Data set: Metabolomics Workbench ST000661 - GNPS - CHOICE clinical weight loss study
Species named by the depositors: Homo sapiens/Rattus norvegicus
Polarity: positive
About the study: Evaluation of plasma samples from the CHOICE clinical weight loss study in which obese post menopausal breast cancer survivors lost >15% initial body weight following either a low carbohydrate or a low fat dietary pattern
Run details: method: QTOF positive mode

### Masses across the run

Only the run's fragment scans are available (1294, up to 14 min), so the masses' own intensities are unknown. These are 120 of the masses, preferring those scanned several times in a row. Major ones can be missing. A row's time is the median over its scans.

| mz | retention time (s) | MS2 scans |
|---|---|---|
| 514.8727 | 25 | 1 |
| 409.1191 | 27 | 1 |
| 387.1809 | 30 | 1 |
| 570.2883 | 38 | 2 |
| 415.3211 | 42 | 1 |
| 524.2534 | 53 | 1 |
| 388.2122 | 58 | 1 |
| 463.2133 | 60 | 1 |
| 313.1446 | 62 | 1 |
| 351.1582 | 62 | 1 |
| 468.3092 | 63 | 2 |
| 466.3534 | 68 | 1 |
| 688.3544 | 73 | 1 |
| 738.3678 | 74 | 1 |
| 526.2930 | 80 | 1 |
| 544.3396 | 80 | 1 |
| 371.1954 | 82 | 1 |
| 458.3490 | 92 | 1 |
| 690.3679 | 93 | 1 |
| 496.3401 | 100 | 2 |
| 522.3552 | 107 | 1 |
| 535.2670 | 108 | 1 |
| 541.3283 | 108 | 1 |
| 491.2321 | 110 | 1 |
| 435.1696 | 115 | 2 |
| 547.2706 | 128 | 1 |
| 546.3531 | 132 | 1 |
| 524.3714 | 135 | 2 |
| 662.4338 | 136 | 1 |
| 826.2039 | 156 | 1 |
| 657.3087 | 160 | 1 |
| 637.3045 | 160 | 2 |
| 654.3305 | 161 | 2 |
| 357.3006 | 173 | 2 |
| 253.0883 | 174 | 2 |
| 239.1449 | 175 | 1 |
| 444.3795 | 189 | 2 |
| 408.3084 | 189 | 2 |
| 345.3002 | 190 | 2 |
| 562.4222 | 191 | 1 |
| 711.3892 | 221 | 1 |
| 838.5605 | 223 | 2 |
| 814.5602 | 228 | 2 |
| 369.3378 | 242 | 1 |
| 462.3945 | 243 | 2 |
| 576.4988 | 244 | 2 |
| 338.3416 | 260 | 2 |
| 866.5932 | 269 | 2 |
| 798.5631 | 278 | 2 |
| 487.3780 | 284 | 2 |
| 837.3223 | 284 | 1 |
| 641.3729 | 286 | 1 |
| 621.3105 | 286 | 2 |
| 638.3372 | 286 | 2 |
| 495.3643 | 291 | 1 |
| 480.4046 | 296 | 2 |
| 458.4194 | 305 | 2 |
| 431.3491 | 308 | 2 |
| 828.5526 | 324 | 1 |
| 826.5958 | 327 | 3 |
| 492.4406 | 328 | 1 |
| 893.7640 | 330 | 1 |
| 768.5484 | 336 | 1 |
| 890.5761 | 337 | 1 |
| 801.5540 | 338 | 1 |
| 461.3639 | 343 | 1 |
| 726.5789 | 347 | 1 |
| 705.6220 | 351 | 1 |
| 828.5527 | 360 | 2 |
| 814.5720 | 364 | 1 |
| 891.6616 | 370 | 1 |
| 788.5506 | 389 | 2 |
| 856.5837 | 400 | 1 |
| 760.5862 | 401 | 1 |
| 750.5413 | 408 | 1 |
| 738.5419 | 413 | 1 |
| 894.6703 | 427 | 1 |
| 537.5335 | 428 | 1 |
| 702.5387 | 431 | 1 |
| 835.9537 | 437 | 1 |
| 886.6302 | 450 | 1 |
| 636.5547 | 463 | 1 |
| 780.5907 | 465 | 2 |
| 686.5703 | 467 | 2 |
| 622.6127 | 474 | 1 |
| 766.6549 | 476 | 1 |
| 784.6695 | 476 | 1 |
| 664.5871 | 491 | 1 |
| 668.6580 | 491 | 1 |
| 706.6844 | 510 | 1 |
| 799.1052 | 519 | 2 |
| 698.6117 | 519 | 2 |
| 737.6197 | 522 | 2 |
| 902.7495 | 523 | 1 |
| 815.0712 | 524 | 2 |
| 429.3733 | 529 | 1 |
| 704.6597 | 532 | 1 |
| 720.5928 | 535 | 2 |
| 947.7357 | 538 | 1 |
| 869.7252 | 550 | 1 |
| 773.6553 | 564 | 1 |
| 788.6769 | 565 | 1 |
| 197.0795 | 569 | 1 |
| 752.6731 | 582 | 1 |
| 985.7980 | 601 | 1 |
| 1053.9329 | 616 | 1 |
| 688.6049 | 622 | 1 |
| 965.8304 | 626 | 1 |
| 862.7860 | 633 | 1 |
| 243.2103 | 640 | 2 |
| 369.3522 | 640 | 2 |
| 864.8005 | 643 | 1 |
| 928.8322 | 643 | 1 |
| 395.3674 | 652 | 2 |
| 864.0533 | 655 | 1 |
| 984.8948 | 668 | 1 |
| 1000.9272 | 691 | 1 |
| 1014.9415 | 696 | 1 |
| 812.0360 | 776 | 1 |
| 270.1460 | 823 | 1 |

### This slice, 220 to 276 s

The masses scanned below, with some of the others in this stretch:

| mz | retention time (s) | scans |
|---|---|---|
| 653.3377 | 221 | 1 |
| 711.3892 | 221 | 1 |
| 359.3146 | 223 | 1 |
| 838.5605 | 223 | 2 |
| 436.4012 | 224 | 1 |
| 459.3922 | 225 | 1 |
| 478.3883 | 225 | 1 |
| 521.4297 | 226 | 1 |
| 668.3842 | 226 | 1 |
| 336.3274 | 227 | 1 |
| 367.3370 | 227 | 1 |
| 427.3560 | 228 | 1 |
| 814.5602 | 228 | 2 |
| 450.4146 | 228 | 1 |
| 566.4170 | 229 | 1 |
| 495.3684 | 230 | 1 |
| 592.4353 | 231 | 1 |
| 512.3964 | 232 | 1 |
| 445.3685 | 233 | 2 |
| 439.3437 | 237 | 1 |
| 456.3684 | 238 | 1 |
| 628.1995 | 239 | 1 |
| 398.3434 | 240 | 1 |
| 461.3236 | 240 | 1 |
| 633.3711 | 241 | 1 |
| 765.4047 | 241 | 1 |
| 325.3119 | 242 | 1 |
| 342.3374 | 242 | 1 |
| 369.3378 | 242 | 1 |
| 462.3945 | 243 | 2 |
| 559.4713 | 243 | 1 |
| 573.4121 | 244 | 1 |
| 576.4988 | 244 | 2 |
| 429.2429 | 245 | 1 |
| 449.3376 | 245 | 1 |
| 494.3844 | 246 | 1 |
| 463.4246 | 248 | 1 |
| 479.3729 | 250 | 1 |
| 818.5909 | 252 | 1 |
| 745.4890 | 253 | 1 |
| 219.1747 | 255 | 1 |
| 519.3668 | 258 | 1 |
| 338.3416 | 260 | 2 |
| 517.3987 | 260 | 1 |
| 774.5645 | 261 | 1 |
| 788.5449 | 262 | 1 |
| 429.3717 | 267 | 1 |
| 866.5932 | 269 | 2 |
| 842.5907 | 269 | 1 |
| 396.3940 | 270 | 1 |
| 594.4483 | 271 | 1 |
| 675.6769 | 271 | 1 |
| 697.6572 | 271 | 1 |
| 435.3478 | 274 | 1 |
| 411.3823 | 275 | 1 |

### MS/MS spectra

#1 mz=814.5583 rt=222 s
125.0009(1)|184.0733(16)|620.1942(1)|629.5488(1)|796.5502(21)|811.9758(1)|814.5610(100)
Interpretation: Ion C44H81NO10P+, likely [M+H]+ of C44H80NO10P; structure open. Likely class: Glycerophospholipids.
Peak assignments:
- m/z 814.5610 C44H81NO10P+ precursor
- m/z 796.5502 C44H79NO9P+ (loss of H2O)
- m/z 184.0733 C5H15NO4P+

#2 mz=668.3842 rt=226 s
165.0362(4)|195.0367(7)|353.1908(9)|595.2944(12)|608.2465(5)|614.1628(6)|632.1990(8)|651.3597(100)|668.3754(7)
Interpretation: Precursor loses NH3 to 651.3597. Tentative formulas, best first: C35H58NO9S+ 0.13. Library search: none.

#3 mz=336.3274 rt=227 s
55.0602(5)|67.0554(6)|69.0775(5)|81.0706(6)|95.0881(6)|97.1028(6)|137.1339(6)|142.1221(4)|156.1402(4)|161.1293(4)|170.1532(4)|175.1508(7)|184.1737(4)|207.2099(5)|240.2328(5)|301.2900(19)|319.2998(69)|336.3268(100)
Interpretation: Tentative composition C22H42NO+.
Peak assignments:
- m/z 336.3268 C22H42NO+ precursor
- m/z 319.2998 C22H39O+ (loss of NH3)
- m/z 301.2900 C22H37+ (loss of H2O + NH3)
- m/z 240.2328 C15H30NO+ (loss of C7H12)
- m/z 207.2099 C15H27+
- m/z 170.1532 C10H20NO+
- m/z 142.1221 C8H16NO+
- m/z 81.0706 C6H9+

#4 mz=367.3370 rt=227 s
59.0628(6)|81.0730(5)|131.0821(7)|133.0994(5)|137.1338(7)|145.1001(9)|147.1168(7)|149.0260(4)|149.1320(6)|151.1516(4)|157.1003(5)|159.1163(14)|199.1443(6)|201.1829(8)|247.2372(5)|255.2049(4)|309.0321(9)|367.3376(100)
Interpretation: Tentative composition C27H43+.

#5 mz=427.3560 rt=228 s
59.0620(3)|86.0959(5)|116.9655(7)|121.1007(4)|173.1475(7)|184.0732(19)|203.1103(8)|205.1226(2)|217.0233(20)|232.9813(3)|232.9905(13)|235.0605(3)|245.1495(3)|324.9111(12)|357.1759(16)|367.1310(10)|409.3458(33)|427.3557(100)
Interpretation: Precursor loses H2O to 409.3458. By mass alone: 121.1007 C9H13+, 86.0959 C5H12N+. No confident formula. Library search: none.

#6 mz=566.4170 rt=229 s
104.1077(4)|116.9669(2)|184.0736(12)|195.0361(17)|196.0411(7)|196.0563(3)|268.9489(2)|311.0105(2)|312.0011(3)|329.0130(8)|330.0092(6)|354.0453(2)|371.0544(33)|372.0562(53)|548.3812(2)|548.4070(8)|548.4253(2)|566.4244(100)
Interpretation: Precursor loses H2O to 548.4070. By mass alone: 104.1077 C5H14NO+. No confident formula. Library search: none.

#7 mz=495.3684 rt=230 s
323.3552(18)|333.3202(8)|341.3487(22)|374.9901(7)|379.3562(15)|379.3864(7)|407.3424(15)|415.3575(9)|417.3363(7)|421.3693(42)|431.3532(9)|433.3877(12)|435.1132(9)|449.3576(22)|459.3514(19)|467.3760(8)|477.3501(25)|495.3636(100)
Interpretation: Precursor loses CH2O2 + H2O to 431.3532, C2H2O3 to 421.3693. No confident formula. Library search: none.

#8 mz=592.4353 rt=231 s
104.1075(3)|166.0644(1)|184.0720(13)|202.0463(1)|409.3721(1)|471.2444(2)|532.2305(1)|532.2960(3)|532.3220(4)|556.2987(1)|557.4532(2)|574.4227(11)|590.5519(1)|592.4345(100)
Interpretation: LPC 23:1, C31H62NO7P, [M+H]+; lysophosphatidylcholine by its class-specific fragments.
Peak assignments:
- m/z 592.4345 C31H63NO7P+ precursor
- m/z 574.4227 C31H61NO6P+ (loss of H2O)
- m/z 166.0644 C12H8N+
- m/z 104.1075 C5H14NO+

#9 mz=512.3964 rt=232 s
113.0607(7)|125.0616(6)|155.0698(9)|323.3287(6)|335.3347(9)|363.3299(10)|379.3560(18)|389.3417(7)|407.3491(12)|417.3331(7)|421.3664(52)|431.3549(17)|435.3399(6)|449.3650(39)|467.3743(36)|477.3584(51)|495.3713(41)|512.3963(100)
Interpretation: Ion C29H54NO6+, likely [M+NH4]+ of C29H50O6; structure open. A better scan would help confirm this.
Peak assignments:
- m/z 512.3963 C29H54NO6+ precursor
- m/z 477.3584 C29H49O5+ (loss of H2O + NH3)
- m/z 467.3743 C28H51O5+ (loss of CH3NO)
- m/z 449.3650 C28H49O4+ (loss of CH5NO2)
- m/z 421.3664 C27H49O3+ (loss of C2H5NO3)
- m/z 389.3417 C26H45O2+
- m/z 379.3560 C25H47O2+
- m/z 155.0698 C8H11O3+
- m/z 113.0607 C6H9O2+

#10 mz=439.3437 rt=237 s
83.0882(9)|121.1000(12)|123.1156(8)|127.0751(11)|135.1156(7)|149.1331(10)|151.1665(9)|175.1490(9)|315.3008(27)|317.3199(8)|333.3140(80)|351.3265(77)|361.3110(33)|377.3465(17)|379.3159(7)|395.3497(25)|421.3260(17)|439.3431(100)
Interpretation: Tentative formulas, best first: C26H47O5+ 0.50. Top candidate: [M+H]+ of C26H46O5. If C26H47O5+: assigned ions: 361.3110 C24H41O2+, 351.3265 C23H43O2+, 333.3140 C23H41O+, 317.3199 C23H41+, 175.1490 C13H19+, 149.1331 C11H17+, 127.0751 C7H11O2+. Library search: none.

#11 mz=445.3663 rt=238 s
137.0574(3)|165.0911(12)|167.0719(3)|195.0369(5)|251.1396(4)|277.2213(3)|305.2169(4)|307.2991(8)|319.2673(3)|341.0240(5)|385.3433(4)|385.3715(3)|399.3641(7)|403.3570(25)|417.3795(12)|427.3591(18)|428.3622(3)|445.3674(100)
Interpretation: Tentative composition C29H49O3+.
Peak assignments:
- m/z 445.3674 C29H49O3+ precursor
- m/z 427.3591 C29H47O2+ (loss of H2O)
- m/z 403.3570 C27H47O2+ (loss of C2H2O)
- m/z 399.3641 C28H47O+ (loss of CH2O2)
- m/z 307.2991 C21H39O+
- m/z 165.0911 C10H13O2+

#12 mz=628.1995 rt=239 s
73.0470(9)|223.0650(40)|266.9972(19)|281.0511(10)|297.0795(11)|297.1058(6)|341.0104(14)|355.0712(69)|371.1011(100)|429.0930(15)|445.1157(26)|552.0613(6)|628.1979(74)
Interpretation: Reads as siloxane background ion.

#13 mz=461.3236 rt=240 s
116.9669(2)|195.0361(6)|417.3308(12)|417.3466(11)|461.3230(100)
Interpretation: The ion is C26H46NaO5+. Another ion of the same compound would help confirm this.

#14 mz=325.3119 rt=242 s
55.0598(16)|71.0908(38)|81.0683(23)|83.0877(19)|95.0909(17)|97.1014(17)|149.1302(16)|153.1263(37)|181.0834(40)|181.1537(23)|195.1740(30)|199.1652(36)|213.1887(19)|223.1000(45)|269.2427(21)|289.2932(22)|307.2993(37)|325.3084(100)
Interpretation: The ion is C21H41O2+. A better scan would help confirm this.

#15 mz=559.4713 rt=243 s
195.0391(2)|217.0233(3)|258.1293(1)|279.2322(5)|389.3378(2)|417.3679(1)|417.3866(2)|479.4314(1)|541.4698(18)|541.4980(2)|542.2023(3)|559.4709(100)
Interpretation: Tentative composition C36H63O4+. Another ion of the same compound would help confirm this.

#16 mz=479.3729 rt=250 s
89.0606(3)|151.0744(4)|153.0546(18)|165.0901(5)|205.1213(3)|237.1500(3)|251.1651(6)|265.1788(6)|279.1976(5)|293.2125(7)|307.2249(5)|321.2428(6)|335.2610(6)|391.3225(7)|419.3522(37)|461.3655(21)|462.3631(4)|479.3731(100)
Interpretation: Ion C29H51O5+, likely [M+H]+ of C29H50O5; structure open.
Peak assignments:
- m/z 479.3731 C29H51O5+ precursor
- m/z 461.3655 C29H49O4+ (loss of H2O)
- m/z 419.3522 C27H47O3+ (loss of C2H4O2)
- m/z 391.3225 C25H43O3+ (loss of C4H8O2)
- m/z 321.2428 C20H33O3+
- m/z 293.2125 C18H29O3+
- m/z 265.1788 C16H25O3+
- m/z 251.1651 C15H23O3+
- m/z 237.1500 C14H21O3+
- m/z 153.0546 C8H9O3+

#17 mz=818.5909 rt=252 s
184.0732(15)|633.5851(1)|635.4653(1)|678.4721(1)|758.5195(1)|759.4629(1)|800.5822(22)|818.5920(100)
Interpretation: Ion C44H85NO10P+, likely [M+H]+ of C44H84NO10P; structure open. Likely class: Glycerophospholipids. A better scan would help confirm this.
Peak assignments:
- m/z 818.5920 C44H85NO10P+ precursor
- m/z 800.5822 C44H83NO9P+ (loss of H2O)
- m/z 184.0732 C5H15NO4P+

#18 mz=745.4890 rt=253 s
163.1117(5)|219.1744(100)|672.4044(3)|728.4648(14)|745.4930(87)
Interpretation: Tentatively CC(C)(C)c1cc(Cn2c(=O)n(Cc3cc(C(C)(C)C)c(O)c(C(C)(C)C)c3)c(=O)n(Cc3cc(C(C)(C)C)c(O)c(C(C)(C)C)c3)c2=O)ccc1O (C44H61N3O6, [M+NH4]+). Likely class: Benzene and substituted derivatives.
Ranked candidates for C44H61N3O6 [M+NH4]+:
- CC(C)(C)c1cc(Cn2c(=O)n(Cc3cc(C(C)(C)C)c(O)c(C(C)(C)C)c3)c(=O)n(Cc3cc(C(C)(C)C)c(O)c(C(C)(C)C)c3)c2=O)ccc1O 0.67
- something else 0.33
Peak assignments:
- m/z 745.4930 C44H65N4O6+ precursor
- m/z 728.4648 C44H62N3O6+ (loss of NH3)
- m/z 219.1744 C15H23O+
- m/z 163.1117 C11H15O+

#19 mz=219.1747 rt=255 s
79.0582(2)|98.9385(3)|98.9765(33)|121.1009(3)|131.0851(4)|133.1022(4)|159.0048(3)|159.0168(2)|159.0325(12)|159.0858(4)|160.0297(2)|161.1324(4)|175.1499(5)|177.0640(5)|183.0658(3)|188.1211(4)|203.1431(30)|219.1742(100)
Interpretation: The ion is C15H23O+. A better scan would help confirm this.

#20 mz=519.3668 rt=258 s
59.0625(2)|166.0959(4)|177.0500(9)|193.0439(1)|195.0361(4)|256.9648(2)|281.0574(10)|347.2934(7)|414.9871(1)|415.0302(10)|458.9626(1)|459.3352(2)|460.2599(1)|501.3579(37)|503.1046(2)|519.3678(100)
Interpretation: Tentative composition C29H52NaO6+. A better scan would help confirm this.
Ranked candidates for C29H52O6 [M+Na]+:
- CCCCCCCCCCCCCCCCC(O)CC1CC(O)CC2(CC3OC(=O)CCC3O2)O1 (in silico) 0.11
- something else 0.89
Peak assignments:
- m/z 519.3678 C29H52NaO6+ precursor
- m/z 501.3579 C29H50NaO5+ (loss of H2O)

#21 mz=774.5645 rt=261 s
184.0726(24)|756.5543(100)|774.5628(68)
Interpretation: Probably PC 34:2;O, C42H80NO9P, as [M+H]+.
Peak assignments:
- m/z 774.5628 C42H81NO9P+ precursor
- m/z 756.5543 C42H79NO8P+ (loss of H2O)
- m/z 184.0726 C5H15NO4P+

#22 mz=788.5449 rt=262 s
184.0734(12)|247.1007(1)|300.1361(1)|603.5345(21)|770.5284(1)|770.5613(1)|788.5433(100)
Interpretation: Fragments are those of a phosphatidylserine. Mass fits PS 36:2, C42H78NO10P, as [M+H]+. Only the total of carbons and double bonds is known.
Peak assignments:
- m/z 788.5433 C42H79NO10P+ precursor
- m/z 603.5345 C39H71O4+

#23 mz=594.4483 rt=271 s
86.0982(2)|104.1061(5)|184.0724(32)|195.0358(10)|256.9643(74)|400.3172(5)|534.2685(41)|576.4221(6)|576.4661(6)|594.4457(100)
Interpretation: Fragments are those of a lysophosphatidylcholine. Mass fits LPC 23:0, C31H64NO7P, as [M+H]+.
Peak assignments:
- m/z 594.4457 C31H65NO7P+ precursor
- m/z 104.1061 C5H14NO+

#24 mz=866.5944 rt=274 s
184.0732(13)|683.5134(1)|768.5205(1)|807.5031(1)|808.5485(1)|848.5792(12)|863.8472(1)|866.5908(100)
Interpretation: Probably PC 40:6;O2, C48H84NO10P, as [M+H]+.
Peak assignments:
- m/z 866.5908 C48H85NO10P+ precursor
- m/z 848.5792 C48H83NO9P+ (loss of H2O)
- m/z 808.5485 C45H79NO9P+ (loss of C3H6O)
- m/z 768.5205 C42H75NO9P+ (loss of C6H10O)
- m/z 184.0732 C5H15NO4P+

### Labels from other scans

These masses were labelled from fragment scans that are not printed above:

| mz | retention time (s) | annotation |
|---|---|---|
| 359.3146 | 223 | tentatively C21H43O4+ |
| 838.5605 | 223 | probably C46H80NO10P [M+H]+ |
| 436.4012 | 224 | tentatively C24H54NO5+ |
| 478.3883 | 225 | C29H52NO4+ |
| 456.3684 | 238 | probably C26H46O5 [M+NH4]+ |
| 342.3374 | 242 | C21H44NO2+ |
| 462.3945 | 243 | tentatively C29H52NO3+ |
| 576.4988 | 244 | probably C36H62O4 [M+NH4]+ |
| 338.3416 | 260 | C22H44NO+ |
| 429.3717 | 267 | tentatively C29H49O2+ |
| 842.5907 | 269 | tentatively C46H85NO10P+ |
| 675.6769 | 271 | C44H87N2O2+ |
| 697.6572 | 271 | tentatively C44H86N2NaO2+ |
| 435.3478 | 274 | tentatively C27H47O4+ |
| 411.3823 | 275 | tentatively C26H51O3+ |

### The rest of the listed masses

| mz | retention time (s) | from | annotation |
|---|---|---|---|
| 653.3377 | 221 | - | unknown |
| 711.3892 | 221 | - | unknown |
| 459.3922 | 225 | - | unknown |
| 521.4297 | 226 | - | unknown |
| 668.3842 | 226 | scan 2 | unknown |
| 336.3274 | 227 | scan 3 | tentatively C22H42NO+ |
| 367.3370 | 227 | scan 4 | tentatively C27H43+ |
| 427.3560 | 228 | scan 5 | unknown |
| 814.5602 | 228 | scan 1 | probably C44H80NO10P [M+H]+ |
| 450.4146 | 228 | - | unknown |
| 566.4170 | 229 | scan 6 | unknown |
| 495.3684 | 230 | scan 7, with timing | probably [M+H]+ of the molecule that gives 512.3964 (C29H50O6) |
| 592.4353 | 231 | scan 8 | LPC 23:1, C31H62NO7P [M+H]+ |
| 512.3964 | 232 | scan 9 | probably C29H50O6 [M+NH4]+ |
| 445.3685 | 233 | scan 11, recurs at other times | tentatively C29H49O3+ (perhaps background, or a peak's tail) |
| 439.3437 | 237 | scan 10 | unknown |
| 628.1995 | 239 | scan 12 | probably a siloxane background ion |
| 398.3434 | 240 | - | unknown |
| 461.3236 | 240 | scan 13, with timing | probably [M+Na]+ of the molecule that gives 456.3684 (C26H46O5) |
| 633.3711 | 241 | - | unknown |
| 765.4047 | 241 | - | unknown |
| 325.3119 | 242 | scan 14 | probably C21H41O2+ |
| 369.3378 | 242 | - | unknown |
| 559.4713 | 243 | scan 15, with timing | probably [M+H]+ of the molecule that gives 576.4988 (C36H62O4) |
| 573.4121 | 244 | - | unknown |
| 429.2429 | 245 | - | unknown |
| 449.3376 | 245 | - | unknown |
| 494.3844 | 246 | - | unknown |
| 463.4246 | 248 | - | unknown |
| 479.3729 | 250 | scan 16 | probably C29H50O5 [M+H]+ |
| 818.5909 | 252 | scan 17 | probably C44H84NO10P [M+H]+ |
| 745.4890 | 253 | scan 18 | tentatively CC(C)(C)c1cc(Cn2c(=O)n(Cc3cc(C(C)(C)C)c(O)c(C(C)(C)C)c3)c(=O)n(Cc3cc(C(C)(C)C)c(O)c(C(C)(C)C)c3)c2=O)ccc1O, C44H61N3O6 [M+NH4]+, usually a lab contaminant |
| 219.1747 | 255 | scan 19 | probably C15H23O+ |
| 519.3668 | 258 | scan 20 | tentatively C29H52NaO6+ |
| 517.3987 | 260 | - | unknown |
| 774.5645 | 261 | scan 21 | likely PC 34:2;O, C42H80NO9P [M+H]+ |
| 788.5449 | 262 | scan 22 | PS 36:2, C42H78NO10P [M+H]+ |
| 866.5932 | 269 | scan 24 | likely PC 40:6;O2, C48H84NO10P [M+H]+ |
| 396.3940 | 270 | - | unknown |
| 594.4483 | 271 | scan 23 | LPC 23:0, C31H64NO7P [M+H]+ |

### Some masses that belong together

- At 232 s, 2 masses probably come from one molecule, C29H50O6: 512.3964 [M+NH4]+ and 495.3684 [M+H]+.
- At 238 s, 2 masses probably come from one molecule, C26H46O5: 456.3684 [M+NH4]+ and 461.3236 [M+Na]+.
- At 244 s, 2 masses probably come from one molecule, C36H62O4: 576.4988 [M+NH4]+ and 559.4713 [M+H]+.